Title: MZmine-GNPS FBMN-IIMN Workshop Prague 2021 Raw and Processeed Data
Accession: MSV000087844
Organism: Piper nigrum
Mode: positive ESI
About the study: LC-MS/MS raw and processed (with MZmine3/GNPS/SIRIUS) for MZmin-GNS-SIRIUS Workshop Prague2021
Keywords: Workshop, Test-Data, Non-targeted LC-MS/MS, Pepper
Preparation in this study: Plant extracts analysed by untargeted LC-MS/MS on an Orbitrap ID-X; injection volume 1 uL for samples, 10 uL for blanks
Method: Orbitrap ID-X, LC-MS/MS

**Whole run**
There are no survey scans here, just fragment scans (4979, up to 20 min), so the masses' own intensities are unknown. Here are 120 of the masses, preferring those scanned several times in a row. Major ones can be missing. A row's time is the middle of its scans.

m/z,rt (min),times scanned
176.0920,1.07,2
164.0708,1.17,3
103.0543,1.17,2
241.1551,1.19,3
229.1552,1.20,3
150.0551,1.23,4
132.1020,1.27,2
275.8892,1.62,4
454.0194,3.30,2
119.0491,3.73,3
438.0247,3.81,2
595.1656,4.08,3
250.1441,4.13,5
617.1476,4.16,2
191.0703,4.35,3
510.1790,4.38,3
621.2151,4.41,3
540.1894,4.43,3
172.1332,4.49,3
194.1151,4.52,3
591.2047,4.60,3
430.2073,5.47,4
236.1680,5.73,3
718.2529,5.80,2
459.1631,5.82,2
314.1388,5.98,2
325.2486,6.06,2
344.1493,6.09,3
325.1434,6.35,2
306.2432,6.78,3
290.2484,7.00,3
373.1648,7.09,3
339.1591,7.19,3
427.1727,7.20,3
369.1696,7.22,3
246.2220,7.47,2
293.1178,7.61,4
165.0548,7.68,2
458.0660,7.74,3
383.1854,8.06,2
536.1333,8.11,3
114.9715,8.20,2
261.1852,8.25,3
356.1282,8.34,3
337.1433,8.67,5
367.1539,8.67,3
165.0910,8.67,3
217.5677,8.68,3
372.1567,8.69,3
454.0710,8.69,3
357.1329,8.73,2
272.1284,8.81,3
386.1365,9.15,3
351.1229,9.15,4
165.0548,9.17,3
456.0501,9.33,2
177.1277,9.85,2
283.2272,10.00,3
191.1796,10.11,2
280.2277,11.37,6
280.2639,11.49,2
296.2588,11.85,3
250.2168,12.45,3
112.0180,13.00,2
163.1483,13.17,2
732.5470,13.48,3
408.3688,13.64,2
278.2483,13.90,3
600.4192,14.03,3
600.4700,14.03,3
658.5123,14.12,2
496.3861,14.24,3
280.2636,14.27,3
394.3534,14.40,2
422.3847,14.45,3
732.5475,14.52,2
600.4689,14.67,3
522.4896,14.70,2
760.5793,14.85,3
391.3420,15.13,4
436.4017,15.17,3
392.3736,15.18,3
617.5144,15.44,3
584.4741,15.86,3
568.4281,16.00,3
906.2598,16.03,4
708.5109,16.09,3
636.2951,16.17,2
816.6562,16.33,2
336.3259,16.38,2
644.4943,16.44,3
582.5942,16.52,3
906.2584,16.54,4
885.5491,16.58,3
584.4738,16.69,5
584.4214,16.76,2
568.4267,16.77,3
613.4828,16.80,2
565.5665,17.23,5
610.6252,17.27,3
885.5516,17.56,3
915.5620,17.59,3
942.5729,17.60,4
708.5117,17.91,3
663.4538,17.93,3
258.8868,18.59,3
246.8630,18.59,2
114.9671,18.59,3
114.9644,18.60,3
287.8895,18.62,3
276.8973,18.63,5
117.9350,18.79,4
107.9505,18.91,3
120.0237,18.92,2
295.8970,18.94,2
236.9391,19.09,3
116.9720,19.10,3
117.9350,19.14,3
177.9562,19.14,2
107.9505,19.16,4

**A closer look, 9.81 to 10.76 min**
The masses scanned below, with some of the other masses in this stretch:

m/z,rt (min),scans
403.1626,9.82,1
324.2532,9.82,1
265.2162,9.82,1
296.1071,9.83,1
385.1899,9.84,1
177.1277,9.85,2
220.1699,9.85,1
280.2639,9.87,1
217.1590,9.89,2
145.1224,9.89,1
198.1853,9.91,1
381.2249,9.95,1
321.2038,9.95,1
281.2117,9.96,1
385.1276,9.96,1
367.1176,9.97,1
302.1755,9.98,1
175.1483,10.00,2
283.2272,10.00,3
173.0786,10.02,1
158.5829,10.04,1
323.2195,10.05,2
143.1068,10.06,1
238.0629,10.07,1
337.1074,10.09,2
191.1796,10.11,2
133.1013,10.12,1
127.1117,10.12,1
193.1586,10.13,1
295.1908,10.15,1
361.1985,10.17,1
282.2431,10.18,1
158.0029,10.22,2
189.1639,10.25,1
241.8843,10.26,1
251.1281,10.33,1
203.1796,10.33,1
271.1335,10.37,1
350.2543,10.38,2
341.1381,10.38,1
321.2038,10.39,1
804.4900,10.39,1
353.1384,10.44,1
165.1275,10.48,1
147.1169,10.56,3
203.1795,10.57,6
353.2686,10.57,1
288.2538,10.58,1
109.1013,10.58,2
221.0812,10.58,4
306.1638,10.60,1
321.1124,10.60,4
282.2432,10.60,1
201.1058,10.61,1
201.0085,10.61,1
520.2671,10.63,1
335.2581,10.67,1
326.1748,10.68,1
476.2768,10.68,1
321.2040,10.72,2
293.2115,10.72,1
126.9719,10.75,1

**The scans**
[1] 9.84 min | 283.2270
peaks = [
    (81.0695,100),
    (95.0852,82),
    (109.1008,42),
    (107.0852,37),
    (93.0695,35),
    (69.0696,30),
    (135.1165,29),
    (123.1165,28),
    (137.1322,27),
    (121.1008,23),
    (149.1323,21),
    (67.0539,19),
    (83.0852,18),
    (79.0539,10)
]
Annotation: Ion formula C17H31O3+; adduct and structure open. Estimated probability 0.99.
Peaks:
- 67.0539 C5H7+
- 69.0696 C5H9+
- 79.0539 C6H7+
- 81.0695 C6H9+
- 83.0852 C6H11+
- 93.0695 C7H9+ (loss of C10H22O3)
- 95.0852 C7H11+ (loss of C10H20O3)
- 107.0852 C8H11+ (loss of C9H20O3)
- 109.1008 C8H13+ (loss of C9H18O3)
- 121.1008 C9H13+ (loss of C8H18O3)
- 123.1165 C9H15+ (loss of C8H16O3)
- 135.1165 C10H15+ (loss of C7H16O3)
- 137.1322 C10H17+ (loss of C7H14O3)
- 149.1323 C11H17+ (loss of C6H14O3)

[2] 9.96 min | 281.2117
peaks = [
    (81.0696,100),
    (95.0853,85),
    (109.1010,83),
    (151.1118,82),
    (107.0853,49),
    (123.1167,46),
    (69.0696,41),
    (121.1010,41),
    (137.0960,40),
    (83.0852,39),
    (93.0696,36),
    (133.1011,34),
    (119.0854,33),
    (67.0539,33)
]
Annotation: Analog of FA 18:3;O; mass difference -14.0157, -CH2. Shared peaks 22, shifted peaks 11. That gives C17H28O3 ([M+H]+). Suggests one CH2 fewer (demethylated form or lower homolog). Treat the relationship as a lead only.
Peaks:
- 67.0539 C5H7+
- 69.0696 C5H9+
- 81.0696 C6H9+
- 83.0852 C6H11+ (loss of C11H18O3)
- 93.0696 C7H9+ (loss of C10H20O3)
- 95.0853 C7H11+ (loss of C10H18O3)
- 107.0853 C8H11+ (loss of C9H18O3)
- 109.1010 C8H13+ (loss of C9H16O3)
- 119.0854 C9H11+ (loss of C8H18O3)
- 121.1010 C9H13+ (loss of C8H16O3)
- 123.1167 C9H15+ (loss of C8H14O3)
- 133.1011 C10H13+ (loss of C7H16O3)
- 137.0960 C9H13O+ (loss of C8H16O2)
- 151.1118 C10H15O+ (loss of C7H14O2)

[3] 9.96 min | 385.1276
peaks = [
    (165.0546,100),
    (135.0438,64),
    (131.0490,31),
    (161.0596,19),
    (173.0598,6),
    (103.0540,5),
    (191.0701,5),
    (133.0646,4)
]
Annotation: Tentatively COc1cc(CC2C(=O)OCC2Cc2ccc3c(c2)OCO3)cc2c1OCO2 (C21H20O7, [M+H]+). Estimated probability 0.63.
Peaks:
- 103.0540 C8H7+
- 131.0490 C9H7O+
- 133.0646 C9H9O+
- 135.0438 C8H7O2+
- 161.0596 C10H9O2+
- 165.0546 C9H9O3+
- 173.0598 C11H9O2+
- 191.0701 C11H11O3+ (loss of C10H10O4)
Ranked candidates for C21H20O7 [M+H]+:
- COc1cc(CC2C(=O)OCC2Cc2ccc3c(c2)OCO3)cc2c1OCO2 0.63
- none of these 0.37

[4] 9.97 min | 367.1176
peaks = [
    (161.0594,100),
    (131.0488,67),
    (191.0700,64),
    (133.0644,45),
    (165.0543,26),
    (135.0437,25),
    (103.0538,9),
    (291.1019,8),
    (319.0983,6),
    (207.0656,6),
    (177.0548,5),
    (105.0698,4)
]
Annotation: Comes out with scan 3, and together they fit one molecule, C21H20O7, as [M+H]+ there and [M+H-H2O]+ here. That would make the ion C21H19O6+.
Peaks:
- 103.0538 C8H7+
- 105.0698 C8H9+
- 131.0488 C9H7O+
- 133.0644 C9H9O+
- 135.0437 C8H7O2+
- 161.0594 C10H9O2+
- 165.0543 C9H9O3+
- 177.0548 C10H9O3+ (loss of C11H10O3)
- 191.0700 C11H11O3+ (loss of C10H8O3)
- 207.0656 C11H11O4+ (loss of C10H8O2)
- 291.1019 C19H15O3+ (loss of C2H4O3)

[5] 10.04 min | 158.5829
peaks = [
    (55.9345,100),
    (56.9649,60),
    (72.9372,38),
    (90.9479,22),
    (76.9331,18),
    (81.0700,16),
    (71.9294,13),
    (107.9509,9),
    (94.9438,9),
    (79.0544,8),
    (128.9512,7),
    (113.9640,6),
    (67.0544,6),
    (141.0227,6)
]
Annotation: No annotation.

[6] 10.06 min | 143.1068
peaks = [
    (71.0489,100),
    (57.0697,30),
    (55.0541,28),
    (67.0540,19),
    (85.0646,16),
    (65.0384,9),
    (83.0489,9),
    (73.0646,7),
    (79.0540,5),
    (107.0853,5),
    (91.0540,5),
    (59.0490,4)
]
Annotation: Ion formula C8H15O2+; adduct and structure open. Estimated probability 1.00.
Peaks:
- 55.0541 C4H7+ (loss of C4H8O2)
- 57.0697 C4H9+ (loss of C4H6O2)
- 59.0490 C3H7O+ (loss of C5H8O)
- 65.0384 C5H5+
- 67.0540 C5H7+ (loss of C3H8O2)
- 71.0489 C4H7O+ (loss of C4H8O)
- 73.0646 C4H9O+ (loss of C4H6O)
- 79.0540 C6H7+
- 83.0489 C5H7O+ (loss of C3H8O)
- 85.0646 C5H9O+ (loss of C3H6O)
- 91.0540 C7H7+
- 107.0853 C8H11+ (loss of 2 H2O)

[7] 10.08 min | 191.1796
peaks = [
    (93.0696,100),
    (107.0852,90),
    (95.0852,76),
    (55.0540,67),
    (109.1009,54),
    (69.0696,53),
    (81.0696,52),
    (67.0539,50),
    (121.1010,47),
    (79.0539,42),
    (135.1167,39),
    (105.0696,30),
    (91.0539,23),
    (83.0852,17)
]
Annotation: Ion formula C14H23+; adduct and structure open. Estimated probability 1.00.
Peaks:
- 55.0540 C4H7+ (loss of C10H16)
- 67.0539 C5H7+ (loss of C9H16)
- 69.0696 C5H9+ (loss of C9H14)
- 79.0539 C6H7+ (loss of C8H16)
- 81.0696 C6H9+ (loss of C8H14)
- 83.0852 C6H11+ (loss of C8H12)
- 91.0539 C7H7+ (loss of C7H16)
- 93.0696 C7H9+ (loss of C7H14)
- 95.0852 C7H11+ (loss of C7H12)
- 105.0696 C8H9+ (loss of C6H14)
- 107.0852 C8H11+ (loss of C6H12)
- 109.1009 C8H13+ (loss of C6H10)
- 121.1010 C9H13+ (loss of C5H10)
- 135.1167 C10H15+ (loss of C4H8)

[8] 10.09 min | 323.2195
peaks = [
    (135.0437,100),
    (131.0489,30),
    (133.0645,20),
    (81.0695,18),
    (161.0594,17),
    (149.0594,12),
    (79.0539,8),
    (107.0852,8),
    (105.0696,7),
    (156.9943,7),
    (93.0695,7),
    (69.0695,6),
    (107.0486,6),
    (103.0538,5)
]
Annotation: Fragments with one fitting formula: 107.0852 C8H11+, 107.0486 C7H7O+, 105.0696 C8H9+, 93.0695 C7H9+, 81.0695 C6H9+, 79.0539 C6H7+, 69.0695 C5H9+. Ranked ion formulas (unconfirmed): C17H32NaO4+ 0.09.

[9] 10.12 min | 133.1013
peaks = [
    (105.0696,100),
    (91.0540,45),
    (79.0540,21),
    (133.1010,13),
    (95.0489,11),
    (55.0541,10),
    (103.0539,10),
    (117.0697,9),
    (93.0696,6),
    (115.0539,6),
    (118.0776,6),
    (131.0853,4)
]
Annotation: Ion formula C10H13+; adduct and structure open. Estimated probability 1.00. Likely class: Benzene and substituted derivatives.
Peaks:
- 55.0541 C4H7+ (loss of C6H6)
- 79.0540 C6H7+ (loss of C4H6)
- 91.0540 C7H7+ (loss of C3H6)
- 93.0696 C7H9+ (loss of C3H4)
- 103.0539 C8H7+ (loss of C2H6)
- 105.0696 C8H9+ (loss of C2H4)
- 117.0697 C9H9+ (loss of CH4)
- 133.1010 precursor

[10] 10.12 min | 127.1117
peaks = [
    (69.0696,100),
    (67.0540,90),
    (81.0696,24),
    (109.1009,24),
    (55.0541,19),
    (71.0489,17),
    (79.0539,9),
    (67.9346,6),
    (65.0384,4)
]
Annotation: Ion C8H15O+, likely [M+H]+ of C8H14O; structure open. Estimated probability 0.90.
Peaks:
- 55.0541 C4H7+ (loss of C4H8O)
- 65.0384 C5H5+
- 67.0540 C5H7+ (loss of C3H8O)
- 69.0696 C5H9+ (loss of C3H6O)
- 71.0489 C4H7O+ (loss of C4H8)
- 79.0539 C6H7+
- 81.0696 C6H9+ (loss of C2H6O)
- 109.1009 C8H13+ (loss of H2O)

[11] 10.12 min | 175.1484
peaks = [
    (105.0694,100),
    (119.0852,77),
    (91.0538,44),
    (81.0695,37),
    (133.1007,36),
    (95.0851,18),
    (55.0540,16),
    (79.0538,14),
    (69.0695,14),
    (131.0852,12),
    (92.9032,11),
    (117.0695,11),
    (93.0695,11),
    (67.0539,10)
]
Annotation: Ion formula C13H19+; adduct and structure open. Estimated probability 1.00.
Peaks:
- 55.0540 C4H7+ (loss of C9H12)
- 67.0539 C5H7+ (loss of C8H12)
- 69.0695 C5H9+ (loss of C8H10)
- 79.0538 C6H7+ (loss of C7H12)
- 81.0695 C6H9+ (loss of C7H10)
- 91.0538 C7H7+ (loss of C6H12)
- 93.0695 C7H9+ (loss of C6H10)
- 95.0851 C7H11+ (loss of C6H8)
- 105.0694 C8H9+ (loss of C5H10)
- 117.0695 C9H9+ (loss of C4H10)
- 119.0852 C9H11+ (loss of C4H8)
- 131.0852 C10H11+ (loss of C3H8)
- 133.1007 C10H13+ (loss of C3H6)

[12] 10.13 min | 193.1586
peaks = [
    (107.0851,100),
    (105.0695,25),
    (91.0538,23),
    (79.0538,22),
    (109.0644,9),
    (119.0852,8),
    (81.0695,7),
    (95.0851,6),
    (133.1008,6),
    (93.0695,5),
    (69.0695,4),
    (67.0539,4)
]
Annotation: Ion formula C13H21O+; adduct and structure open. Estimated probability 1.00.
Peaks:
- 67.0539 C5H7+ (loss of C8H14O)
- 69.0695 C5H9+ (loss of C8H12O)
- 79.0538 C6H7+ (loss of C7H14O)
- 81.0695 C6H9+ (loss of C7H12O)
- 91.0538 C7H7+ (loss of C6H14O)
- 93.0695 C7H9+ (loss of C6H12O)
- 95.0851 C7H11+ (loss of C6H10O)
- 105.0695 C8H9+ (loss of C5H12O)
- 107.0851 C8H11+ (loss of C5H10O)
- 109.0644 C7H9O+ (loss of C6H12)
- 119.0852 C9H11+ (loss of C4H10O)
- 133.1008 C10H13+ (loss of C3H8O)

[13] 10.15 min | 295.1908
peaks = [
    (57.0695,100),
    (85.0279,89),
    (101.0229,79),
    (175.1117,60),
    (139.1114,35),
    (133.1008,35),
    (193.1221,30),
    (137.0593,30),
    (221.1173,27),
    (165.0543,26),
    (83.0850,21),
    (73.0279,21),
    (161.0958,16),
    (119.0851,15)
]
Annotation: Ion formula C17H27O4+; adduct and structure open. Estimated probability 1.00.
Peaks:
- 57.0695 C4H9+
- 73.0279 C3H5O2+
- 83.0850 C6H11+
- 85.0279 C4H5O2+
- 101.0229 C4H5O3+ (loss of C13H22O)
- 119.0851 C9H11+ (loss of C8H16O4)
- 133.1008 C10H13+ (loss of C7H14O4)
- 137.0593 C8H9O2+ (loss of C9H18O2)
- 139.1114 C9H15O+ (loss of C8H12O3)
- 161.0958 C11H13O+ (loss of C6H14O3)
- 165.0543 C9H9O3+ (loss of C8H18O)
- 175.1117 C12H15O+ (loss of C5H12O3)
- 193.1221 C12H17O2+ (loss of C5H10O2)
- 221.1173 C13H17O3+ (loss of C4H10O)

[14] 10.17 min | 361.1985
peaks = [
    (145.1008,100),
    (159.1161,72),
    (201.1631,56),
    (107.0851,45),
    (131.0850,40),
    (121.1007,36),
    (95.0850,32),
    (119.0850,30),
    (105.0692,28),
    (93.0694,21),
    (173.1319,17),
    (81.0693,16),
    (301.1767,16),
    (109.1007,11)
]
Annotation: Ion C19H30NaO5+, likely [M+Na]+ of C19H30O5; structure open. Estimated probability 0.95. Likely class: Prenol lipids.
Peaks:
- 81.0693 C6H9+
- 93.0694 C7H9+
- 95.0850 C7H11+
- 105.0692 C8H9+
- 107.0851 C8H11+
- 109.1007 C8H13+
- 119.0850 C9H11+
- 121.1007 C9H13+
- 131.0850 C10H11+
- 145.1008 C11H13+
- 159.1161 C12H15+
- 173.1319 C13H17+ (loss of C6H13NaO5)
- 201.1631 C15H21+ (loss of C4H9NaO5)
- 301.1767 C17H26NaO3+ (loss of C2H4O2)

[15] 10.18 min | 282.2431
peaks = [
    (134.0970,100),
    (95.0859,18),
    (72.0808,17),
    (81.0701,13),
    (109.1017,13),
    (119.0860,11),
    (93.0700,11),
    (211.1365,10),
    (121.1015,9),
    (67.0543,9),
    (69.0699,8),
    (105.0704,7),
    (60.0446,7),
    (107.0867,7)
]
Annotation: Ion formula C17H32NO2+; adduct and structure open. Estimated probability 1.00.
Peaks:
- 60.0446 C2H6NO+
- 67.0543 C5H7+
- 69.0699 C5H9+
- 72.0808 C4H10N+
- 81.0701 C6H9+
- 93.0700 C7H9+ (loss of C10H23NO2)
- 95.0859 C7H11+ (loss of C10H21NO2)
- 105.0704 C8H9+
- 109.1017 C8H13+ (loss of C9H19NO2)
- 119.0860 C9H11+
- 121.1015 C9H13+ (loss of C8H19NO2)
- 134.0970 C9H12N+

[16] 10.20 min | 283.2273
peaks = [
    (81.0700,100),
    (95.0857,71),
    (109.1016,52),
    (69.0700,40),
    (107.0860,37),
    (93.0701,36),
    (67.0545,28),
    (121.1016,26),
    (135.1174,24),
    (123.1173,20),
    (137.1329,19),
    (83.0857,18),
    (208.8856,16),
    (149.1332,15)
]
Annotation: Ion formula C17H31O3+; adduct and structure open. Estimated probability 0.99.
Peaks:
- 67.0545 C5H7+
- 69.0700 C5H9+
- 81.0700 C6H9+
- 83.0857 C6H11+
- 93.0701 C7H9+ (loss of C10H22O3)
- 95.0857 C7H11+ (loss of C10H20O3)
- 107.0860 C8H11+ (loss of C9H20O3)
- 109.1016 C8H13+ (loss of C9H18O3)
- 121.1016 C9H13+ (loss of C8H18O3)
- 123.1173 C9H15+ (loss of C8H16O3)
- 135.1174 C10H15+ (loss of C7H16O3)
- 137.1329 C10H17+ (loss of C7H14O3)

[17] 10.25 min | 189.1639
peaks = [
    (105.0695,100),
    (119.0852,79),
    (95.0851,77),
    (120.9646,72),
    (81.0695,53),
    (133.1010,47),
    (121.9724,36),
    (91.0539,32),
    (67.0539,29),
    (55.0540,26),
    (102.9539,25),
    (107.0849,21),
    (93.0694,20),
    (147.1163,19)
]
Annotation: Ion formula C14H21+; adduct and structure open. Estimated probability 1.00.
Peaks:
- 55.0540 C4H7+ (loss of C10H14)
- 67.0539 C5H7+ (loss of C9H14)
- 81.0695 C6H9+ (loss of C8H12)
- 91.0539 C7H7+ (loss of C7H14)
- 93.0694 C7H9+ (loss of C7H12)
- 95.0851 C7H11+ (loss of C7H10)
- 105.0695 C8H9+ (loss of C6H12)
- 107.0849 C8H11+ (loss of C6H10)
- 119.0852 C9H11+ (loss of C5H10)
- 133.1010 C10H13+ (loss of C4H8)
- 147.1163 C11H15+ (loss of C3H6)

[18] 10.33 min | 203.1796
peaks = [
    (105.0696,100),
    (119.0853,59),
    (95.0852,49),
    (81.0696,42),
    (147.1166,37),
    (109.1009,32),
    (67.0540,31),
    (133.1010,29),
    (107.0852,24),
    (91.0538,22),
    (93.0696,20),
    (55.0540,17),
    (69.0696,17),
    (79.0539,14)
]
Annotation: Ion formula C15H23+; adduct and structure open. Estimated probability 1.00.
Peaks:
- 55.0540 C4H7+ (loss of C11H16)
- 67.0540 C5H7+ (loss of C10H16)
- 69.0696 C5H9+ (loss of C10H14)
- 79.0539 C6H7+ (loss of C9H16)
- 81.0696 C6H9+ (loss of C9H14)
- 91.0538 C7H7+ (loss of C8H16)
- 93.0696 C7H9+ (loss of C8H14)
- 95.0852 C7H11+ (loss of C8H12)
- 105.0696 C8H9+ (loss of C7H14)
- 107.0852 C8H11+ (loss of C7H12)
- 109.1009 C8H13+ (loss of C7H10)
- 119.0853 C9H11+ (loss of C6H12)
- 133.1010 C10H13+ (loss of C5H10)
- 147.1166 C11H15+ (loss of C4H8)

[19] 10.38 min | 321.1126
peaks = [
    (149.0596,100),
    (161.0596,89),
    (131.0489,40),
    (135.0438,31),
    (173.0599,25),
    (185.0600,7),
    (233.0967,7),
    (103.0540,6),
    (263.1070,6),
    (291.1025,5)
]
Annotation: Ion formula C20H17O4+; adduct and structure open. Estimated probability 0.99.
Peaks:
- 103.0540 C8H7+
- 131.0489 C9H7O+ (loss of C11H10O3)
- 135.0438 C8H7O2+ (loss of C12H10O2)
- 149.0596 C9H9O2+ (loss of C11H8O2)
- 161.0596 C10H9O2+ (loss of C10H8O2)
- 173.0599 C11H9O2+ (loss of C9H8O2)
- 185.0600 C12H9O2+ (loss of C8H8O2)

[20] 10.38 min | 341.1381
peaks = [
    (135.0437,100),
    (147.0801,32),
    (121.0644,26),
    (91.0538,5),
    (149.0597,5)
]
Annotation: Ion C20H21O5+, likely [M+H]+ of C20H20O5; structure open. Estimated probability 0.88.
Peaks:
- 91.0538 C7H7+
- 121.0644 C8H9O+
- 135.0437 C8H7O2+
- 147.0801 C10H11O+ (loss of C10H10O4)
- 149.0597 C9H9O2+ (loss of C11H12O3)

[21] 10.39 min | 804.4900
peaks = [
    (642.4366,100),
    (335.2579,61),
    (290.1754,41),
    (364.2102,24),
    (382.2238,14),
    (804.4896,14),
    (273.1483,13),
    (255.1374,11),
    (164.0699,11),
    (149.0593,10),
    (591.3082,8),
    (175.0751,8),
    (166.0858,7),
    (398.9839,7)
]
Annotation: Precursor loses C6H10O5 to 642.4366.

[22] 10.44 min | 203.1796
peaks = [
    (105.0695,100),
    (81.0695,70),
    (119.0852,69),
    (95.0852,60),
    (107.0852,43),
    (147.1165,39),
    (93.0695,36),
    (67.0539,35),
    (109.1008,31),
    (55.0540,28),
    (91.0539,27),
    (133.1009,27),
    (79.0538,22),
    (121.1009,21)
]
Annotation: Ion formula C15H23+; adduct and structure open. Estimated probability 1.00.
Peaks:
- 55.0540 C4H7+ (loss of C11H16)
- 67.0539 C5H7+ (loss of C10H16)
- 79.0538 C6H7+ (loss of C9H16)
- 81.0695 C6H9+ (loss of C9H14)
- 91.0539 C7H7+ (loss of C8H16)
- 93.0695 C7H9+ (loss of C8H14)
- 95.0852 C7H11+ (loss of C8H12)
- 105.0695 C8H9+ (loss of C7H14)
- 107.0852 C8H11+ (loss of C7H12)
- 109.1008 C8H13+ (loss of C7H10)
- 119.0852 C9H11+ (loss of C6H12)
- 121.1009 C9H13+ (loss of C6H10)
- 133.1009 C10H13+ (loss of C5H10)
- 147.1165 C11H15+ (loss of C4H8)

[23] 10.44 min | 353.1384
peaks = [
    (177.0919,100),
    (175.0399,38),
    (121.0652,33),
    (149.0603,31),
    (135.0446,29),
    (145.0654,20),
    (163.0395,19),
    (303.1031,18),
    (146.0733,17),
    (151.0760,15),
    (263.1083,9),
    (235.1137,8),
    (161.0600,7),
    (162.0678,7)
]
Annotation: Tentative composition C21H21O5+. Another ion of the same compound would help confirm this.

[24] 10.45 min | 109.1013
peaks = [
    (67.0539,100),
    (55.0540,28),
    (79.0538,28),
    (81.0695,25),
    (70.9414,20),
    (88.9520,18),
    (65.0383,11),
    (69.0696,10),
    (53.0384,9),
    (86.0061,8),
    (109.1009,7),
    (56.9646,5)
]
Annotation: Ion formula C8H13+; adduct and structure open. Estimated probability 1.00.
Peaks:
- 53.0384 C4H5+ (loss of C4H8)
- 55.0540 C4H7+ (loss of C4H6)
- 65.0383 C5H5+ (loss of C3H8)
- 67.0539 C5H7+ (loss of C3H6)
- 69.0696 C5H9+ (loss of C3H4)
- 79.0538 C6H7+ (loss of C2H6)
- 81.0695 C6H9+ (loss of C2H4)
- 109.1009 precursor

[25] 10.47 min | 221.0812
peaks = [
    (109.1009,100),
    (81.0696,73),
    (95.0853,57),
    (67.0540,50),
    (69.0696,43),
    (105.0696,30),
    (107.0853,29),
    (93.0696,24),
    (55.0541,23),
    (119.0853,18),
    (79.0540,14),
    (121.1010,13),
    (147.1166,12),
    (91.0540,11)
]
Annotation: Ion formula C12H13O4+; adduct and structure open. Estimated probability 1.00.
Peaks:
- 55.0541 C4H7+ (loss of C8H6O4)
- 67.0540 C5H7+ (loss of C7H6O4)
- 69.0696 C5H9+ (loss of C7H4O4)
- 79.0540 C6H7+ (loss of C6H6O4)
- 81.0696 C6H9+ (loss of C6H4O4)
- 91.0540 C7H7+ (loss of C5H6O4)
- 93.0696 C7H9+ (loss of C5H4O4)
- 105.0696 C8H9+ (loss of C4H4O4)
- 107.0853 C8H11+ (loss of C4H2O4)
- 119.0853 C9H11+ (loss of C3H2O4)
- 121.1010 C9H13+ (loss of C3O4)

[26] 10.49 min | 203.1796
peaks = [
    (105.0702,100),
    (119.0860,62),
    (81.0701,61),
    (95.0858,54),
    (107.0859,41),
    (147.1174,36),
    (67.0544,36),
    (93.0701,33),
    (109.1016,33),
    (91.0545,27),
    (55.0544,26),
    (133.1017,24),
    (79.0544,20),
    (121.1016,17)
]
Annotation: Ion formula C15H23+; adduct and structure open. Estimated probability 1.00.
Peaks:
- 55.0544 C4H7+ (loss of C11H16)
- 67.0544 C5H7+ (loss of C10H16)
- 79.0544 C6H7+ (loss of C9H16)
- 81.0701 C6H9+ (loss of C9H14)
- 91.0545 C7H7+ (loss of C8H16)
- 93.0701 C7H9+ (loss of C8H14)
- 95.0858 C7H11+ (loss of C8H12)
- 105.0702 C8H9+ (loss of C7H14)
- 107.0859 C8H11+ (loss of C7H12)
- 109.1016 C8H13+ (loss of C7H10)
- 119.0860 C9H11+ (loss of C6H12)
- 121.1016 C9H13+ (loss of C6H10)
- 133.1017 C10H13+ (loss of C5H10)

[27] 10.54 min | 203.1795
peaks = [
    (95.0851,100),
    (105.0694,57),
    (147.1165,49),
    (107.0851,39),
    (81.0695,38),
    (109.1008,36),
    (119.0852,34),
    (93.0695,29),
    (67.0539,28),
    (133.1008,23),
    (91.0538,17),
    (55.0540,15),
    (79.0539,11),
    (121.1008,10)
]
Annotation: Ion formula C15H23+; adduct and structure open. Estimated probability 1.00.
Peaks:
- 55.0540 C4H7+ (loss of C11H16)
- 67.0539 C5H7+ (loss of C10H16)
- 79.0539 C6H7+ (loss of C9H16)
- 81.0695 C6H9+ (loss of C9H14)
- 91.0538 C7H7+ (loss of C8H16)
- 93.0695 C7H9+ (loss of C8H14)
- 95.0851 C7H11+ (loss of C8H12)
- 105.0694 C8H9+ (loss of C7H14)
- 107.0851 C8H11+ (loss of C7H12)
- 109.1008 C8H13+ (loss of C7H10)
- 119.0852 C9H11+ (loss of C6H12)
- 121.1008 C9H13+ (loss of C6H10)
- 133.1008 C10H13+ (loss of C5H10)
- 147.1165 C11H15+ (loss of C4H8)

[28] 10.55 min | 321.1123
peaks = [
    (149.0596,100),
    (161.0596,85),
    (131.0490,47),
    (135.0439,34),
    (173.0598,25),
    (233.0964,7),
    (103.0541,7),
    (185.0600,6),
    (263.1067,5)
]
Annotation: Ion formula C20H17O4+; adduct and structure open. Estimated probability 0.99.
Peaks:
- 103.0541 C8H7+
- 131.0490 C9H7O+ (loss of C11H10O3)
- 135.0439 C8H7O2+ (loss of C12H10O2)
- 149.0596 C9H9O2+ (loss of C11H8O2)
- 161.0596 C10H9O2+ (loss of C10H8O2)
- 173.0598 C11H9O2+ (loss of C9H8O2)
- 185.0600 C12H9O2+ (loss of C8H8O2)
- 263.1067 C18H15O2+ (loss of C2H2O2)

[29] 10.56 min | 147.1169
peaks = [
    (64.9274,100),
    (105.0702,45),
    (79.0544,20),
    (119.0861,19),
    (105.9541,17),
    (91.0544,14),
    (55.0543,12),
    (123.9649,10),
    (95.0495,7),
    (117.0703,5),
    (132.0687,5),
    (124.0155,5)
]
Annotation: Ion formula C11H15+; adduct and structure open.

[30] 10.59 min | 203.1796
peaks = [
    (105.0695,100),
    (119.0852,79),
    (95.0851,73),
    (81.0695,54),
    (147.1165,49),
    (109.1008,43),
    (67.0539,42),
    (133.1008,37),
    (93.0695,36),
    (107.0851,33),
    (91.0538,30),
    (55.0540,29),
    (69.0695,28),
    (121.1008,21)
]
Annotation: Ion formula C15H23+; adduct and structure open. Estimated probability 1.00.
Peaks:
- 55.0540 C4H7+ (loss of C11H16)
- 67.0539 C5H7+ (loss of C10H16)
- 69.0695 C5H9+ (loss of C10H14)
- 81.0695 C6H9+ (loss of C9H14)
- 91.0538 C7H7+ (loss of C8H16)
- 93.0695 C7H9+ (loss of C8H14)
- 95.0851 C7H11+ (loss of C8H12)
- 105.0695 C8H9+ (loss of C7H14)
- 107.0851 C8H11+ (loss of C7H12)
- 109.1008 C8H13+ (loss of C7H10)
- 119.0852 C9H11+ (loss of C6H12)
- 121.1008 C9H13+ (loss of C6H10)
- 133.1008 C10H13+ (loss of C5H10)
- 147.1165 C11H15+ (loss of C4H8)

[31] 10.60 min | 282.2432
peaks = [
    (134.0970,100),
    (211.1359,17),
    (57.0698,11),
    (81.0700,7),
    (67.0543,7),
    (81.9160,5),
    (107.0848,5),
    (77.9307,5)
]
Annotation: Fragments with one fitting formula: 107.0848 C8H11+, 81.0700 C6H9+, 67.0543 C5H7+, 57.0698 C4H9+.

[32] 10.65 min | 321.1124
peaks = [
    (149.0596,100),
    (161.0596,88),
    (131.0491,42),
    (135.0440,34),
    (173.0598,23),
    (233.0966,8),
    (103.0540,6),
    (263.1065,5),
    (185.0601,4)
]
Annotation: Ion formula C20H17O4+; adduct and structure open. Estimated probability 0.99.
Peaks:
- 103.0540 C8H7+
- 131.0491 C9H7O+ (loss of C11H10O3)
- 135.0440 C8H7O2+ (loss of C12H10O2)
- 149.0596 C9H9O2+ (loss of C11H8O2)
- 161.0596 C10H9O2+ (loss of C10H8O2)
- 173.0598 C11H9O2+ (loss of C9H8O2)
- 185.0601 C12H9O2+ (loss of C8H8O2)
- 263.1065 C18H15O2+ (loss of C2H2O2)

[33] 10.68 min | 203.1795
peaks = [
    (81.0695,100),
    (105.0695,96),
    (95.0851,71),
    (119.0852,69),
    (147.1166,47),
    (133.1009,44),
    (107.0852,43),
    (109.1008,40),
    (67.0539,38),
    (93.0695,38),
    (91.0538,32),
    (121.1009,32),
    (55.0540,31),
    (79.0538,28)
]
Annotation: Ion formula C15H23+; adduct and structure open. Estimated probability 1.00.
Peaks:
- 55.0540 C4H7+ (loss of C11H16)
- 67.0539 C5H7+ (loss of C10H16)
- 79.0538 C6H7+ (loss of C9H16)
- 81.0695 C6H9+ (loss of C9H14)
- 91.0538 C7H7+ (loss of C8H16)
- 93.0695 C7H9+ (loss of C8H14)
- 95.0851 C7H11+ (loss of C8H12)
- 105.0695 C8H9+ (loss of C7H14)
- 107.0852 C8H11+ (loss of C7H12)
- 109.1008 C8H13+ (loss of C7H10)
- 119.0852 C9H11+ (loss of C6H12)
- 121.1009 C9H13+ (loss of C6H10)
- 133.1009 C10H13+ (loss of C5H10)
- 147.1166 C11H15+ (loss of C4H8)

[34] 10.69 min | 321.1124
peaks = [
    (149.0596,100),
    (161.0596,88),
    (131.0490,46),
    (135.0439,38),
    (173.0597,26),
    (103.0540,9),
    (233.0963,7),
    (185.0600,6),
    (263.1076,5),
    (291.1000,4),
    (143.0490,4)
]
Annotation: Ion formula C20H17O4+; adduct and structure open. Estimated probability 0.99.
Peaks:
- 103.0540 C8H7+
- 131.0490 C9H7O+ (loss of C11H10O3)
- 135.0439 C8H7O2+ (loss of C12H10O2)
- 143.0490 C10H7O+ (loss of C10H10O3)
- 149.0596 C9H9O2+ (loss of C11H8O2)
- 161.0596 C10H9O2+ (loss of C10H8O2)
- 173.0597 C11H9O2+ (loss of C9H8O2)
- 185.0600 C12H9O2+ (loss of C8H8O2)
- 233.0963 C17H13O+ (loss of C3H4O3)
- 291.1000 C19H15O3+ (loss of CH2O)

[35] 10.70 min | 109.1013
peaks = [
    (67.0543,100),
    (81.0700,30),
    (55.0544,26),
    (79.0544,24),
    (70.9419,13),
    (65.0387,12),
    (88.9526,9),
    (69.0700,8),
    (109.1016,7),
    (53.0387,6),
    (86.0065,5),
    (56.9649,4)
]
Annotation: Ion formula C8H13+; adduct and structure open. Estimated probability 1.00.
Peaks:
- 53.0387 C4H5+ (loss of C4H8)
- 55.0544 C4H7+ (loss of C4H6)
- 65.0387 C5H5+ (loss of C3H8)
- 67.0543 C5H7+ (loss of C3H6)
- 69.0700 C5H9+ (loss of C3H4)
- 79.0544 C6H7+ (loss of C2H6)
- 81.0700 C6H9+ (loss of C2H4)
- 109.1016 precursor

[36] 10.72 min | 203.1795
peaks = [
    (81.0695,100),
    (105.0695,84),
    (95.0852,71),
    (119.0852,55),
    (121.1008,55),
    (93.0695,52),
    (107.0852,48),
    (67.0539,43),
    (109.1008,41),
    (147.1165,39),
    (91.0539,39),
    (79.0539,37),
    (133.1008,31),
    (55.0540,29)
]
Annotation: Ion formula C15H23+; adduct and structure open. Estimated probability 1.00.
Peaks:
- 55.0540 C4H7+ (loss of C11H16)
- 67.0539 C5H7+ (loss of C10H16)
- 79.0539 C6H7+ (loss of C9H16)
- 81.0695 C6H9+ (loss of C9H14)
- 91.0539 C7H7+ (loss of C8H16)
- 93.0695 C7H9+ (loss of C8H14)
- 95.0852 C7H11+ (loss of C8H12)
- 105.0695 C8H9+ (loss of C7H14)
- 107.0852 C8H11+ (loss of C7H12)
- 109.1008 C8H13+ (loss of C7H10)
- 119.0852 C9H11+ (loss of C6H12)
- 121.1008 C9H13+ (loss of C6H10)
- 133.1008 C10H13+ (loss of C5H10)
- 147.1165 C11H15+ (loss of C4H8)

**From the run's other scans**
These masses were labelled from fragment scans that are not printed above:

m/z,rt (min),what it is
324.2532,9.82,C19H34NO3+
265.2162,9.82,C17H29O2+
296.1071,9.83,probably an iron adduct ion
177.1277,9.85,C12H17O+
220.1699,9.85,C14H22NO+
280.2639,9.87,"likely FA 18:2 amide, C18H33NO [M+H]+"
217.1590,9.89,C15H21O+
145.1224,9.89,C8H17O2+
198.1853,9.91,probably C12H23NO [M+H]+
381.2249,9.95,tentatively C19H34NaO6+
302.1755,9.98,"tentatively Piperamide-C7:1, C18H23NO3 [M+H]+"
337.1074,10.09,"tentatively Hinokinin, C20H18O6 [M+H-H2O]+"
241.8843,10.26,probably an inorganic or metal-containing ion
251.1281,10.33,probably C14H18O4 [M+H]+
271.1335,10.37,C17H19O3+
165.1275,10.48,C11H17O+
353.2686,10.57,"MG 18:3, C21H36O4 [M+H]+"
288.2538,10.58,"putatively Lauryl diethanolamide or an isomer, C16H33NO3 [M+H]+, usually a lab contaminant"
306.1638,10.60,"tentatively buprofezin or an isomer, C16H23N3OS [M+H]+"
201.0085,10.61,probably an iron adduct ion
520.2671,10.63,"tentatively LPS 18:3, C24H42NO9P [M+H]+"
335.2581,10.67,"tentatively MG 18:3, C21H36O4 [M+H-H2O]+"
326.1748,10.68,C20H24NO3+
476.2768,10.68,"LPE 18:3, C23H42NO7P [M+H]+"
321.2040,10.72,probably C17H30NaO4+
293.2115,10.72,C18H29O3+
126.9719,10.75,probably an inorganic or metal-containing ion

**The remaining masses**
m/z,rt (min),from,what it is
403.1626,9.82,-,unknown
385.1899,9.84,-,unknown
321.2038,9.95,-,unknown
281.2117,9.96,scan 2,probably C17H28O3 [M+H]+
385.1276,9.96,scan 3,"tentatively COc1cc(CC2C(=O)OCC2Cc2ccc3c(c2)OCO3)cc2c1OCO2, C21H20O7 [M+H]+"
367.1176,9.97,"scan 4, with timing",probably [M+H-H2O]+ of the molecule that gives 385.1276 (C21H20O7)
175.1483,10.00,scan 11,C13H19+
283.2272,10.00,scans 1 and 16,C17H31O3+
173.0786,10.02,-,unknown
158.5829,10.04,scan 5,unknown
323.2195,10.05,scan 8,unknown
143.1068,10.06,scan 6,C8H15O2+
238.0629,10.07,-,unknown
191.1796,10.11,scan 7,C14H23+
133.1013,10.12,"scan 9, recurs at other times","C10H13+ (perhaps background, or a peak's tail)"
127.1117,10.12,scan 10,probably C8H14O [M+H]+
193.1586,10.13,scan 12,C13H21O+
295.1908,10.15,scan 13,C17H27O4+
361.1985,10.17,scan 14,probably C19H30O5 [M+Na]+
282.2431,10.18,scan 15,C17H32NO2+
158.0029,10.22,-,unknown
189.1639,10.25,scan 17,C14H21+
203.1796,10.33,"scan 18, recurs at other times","C15H23+ (perhaps background, or a peak's tail)"
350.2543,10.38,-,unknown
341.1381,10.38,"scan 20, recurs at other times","probably C20H20O5 [M+H]+ (perhaps background, or a peak's tail)"
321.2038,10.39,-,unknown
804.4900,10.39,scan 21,unknown
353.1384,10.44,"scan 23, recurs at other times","tentatively C21H21O5+ (perhaps background, or a peak's tail)"
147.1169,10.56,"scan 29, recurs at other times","probably C11H15+ (perhaps background, or a peak's tail)"
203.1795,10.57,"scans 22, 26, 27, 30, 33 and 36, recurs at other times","C15H23+ (perhaps background, or a peak's tail)"
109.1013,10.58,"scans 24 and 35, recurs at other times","C8H13+ (perhaps background, or a peak's tail)"
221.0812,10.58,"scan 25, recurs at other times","C12H13O4+ (perhaps background, or a peak's tail)"
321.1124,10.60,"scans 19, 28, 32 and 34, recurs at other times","C20H17O4+ (perhaps background, or a peak's tail)"
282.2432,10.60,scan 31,unknown
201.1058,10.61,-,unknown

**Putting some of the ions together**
- At 9.96 min, 2 masses probably come from one molecule, tentatively COc1cc(CC2C(=O)OCC2Cc2ccc3c(c2)OCO3)cc2c1OCO2 (C21H20O7): 385.1276 [M+H]+ and 367.1176 [M+H-H2O]+.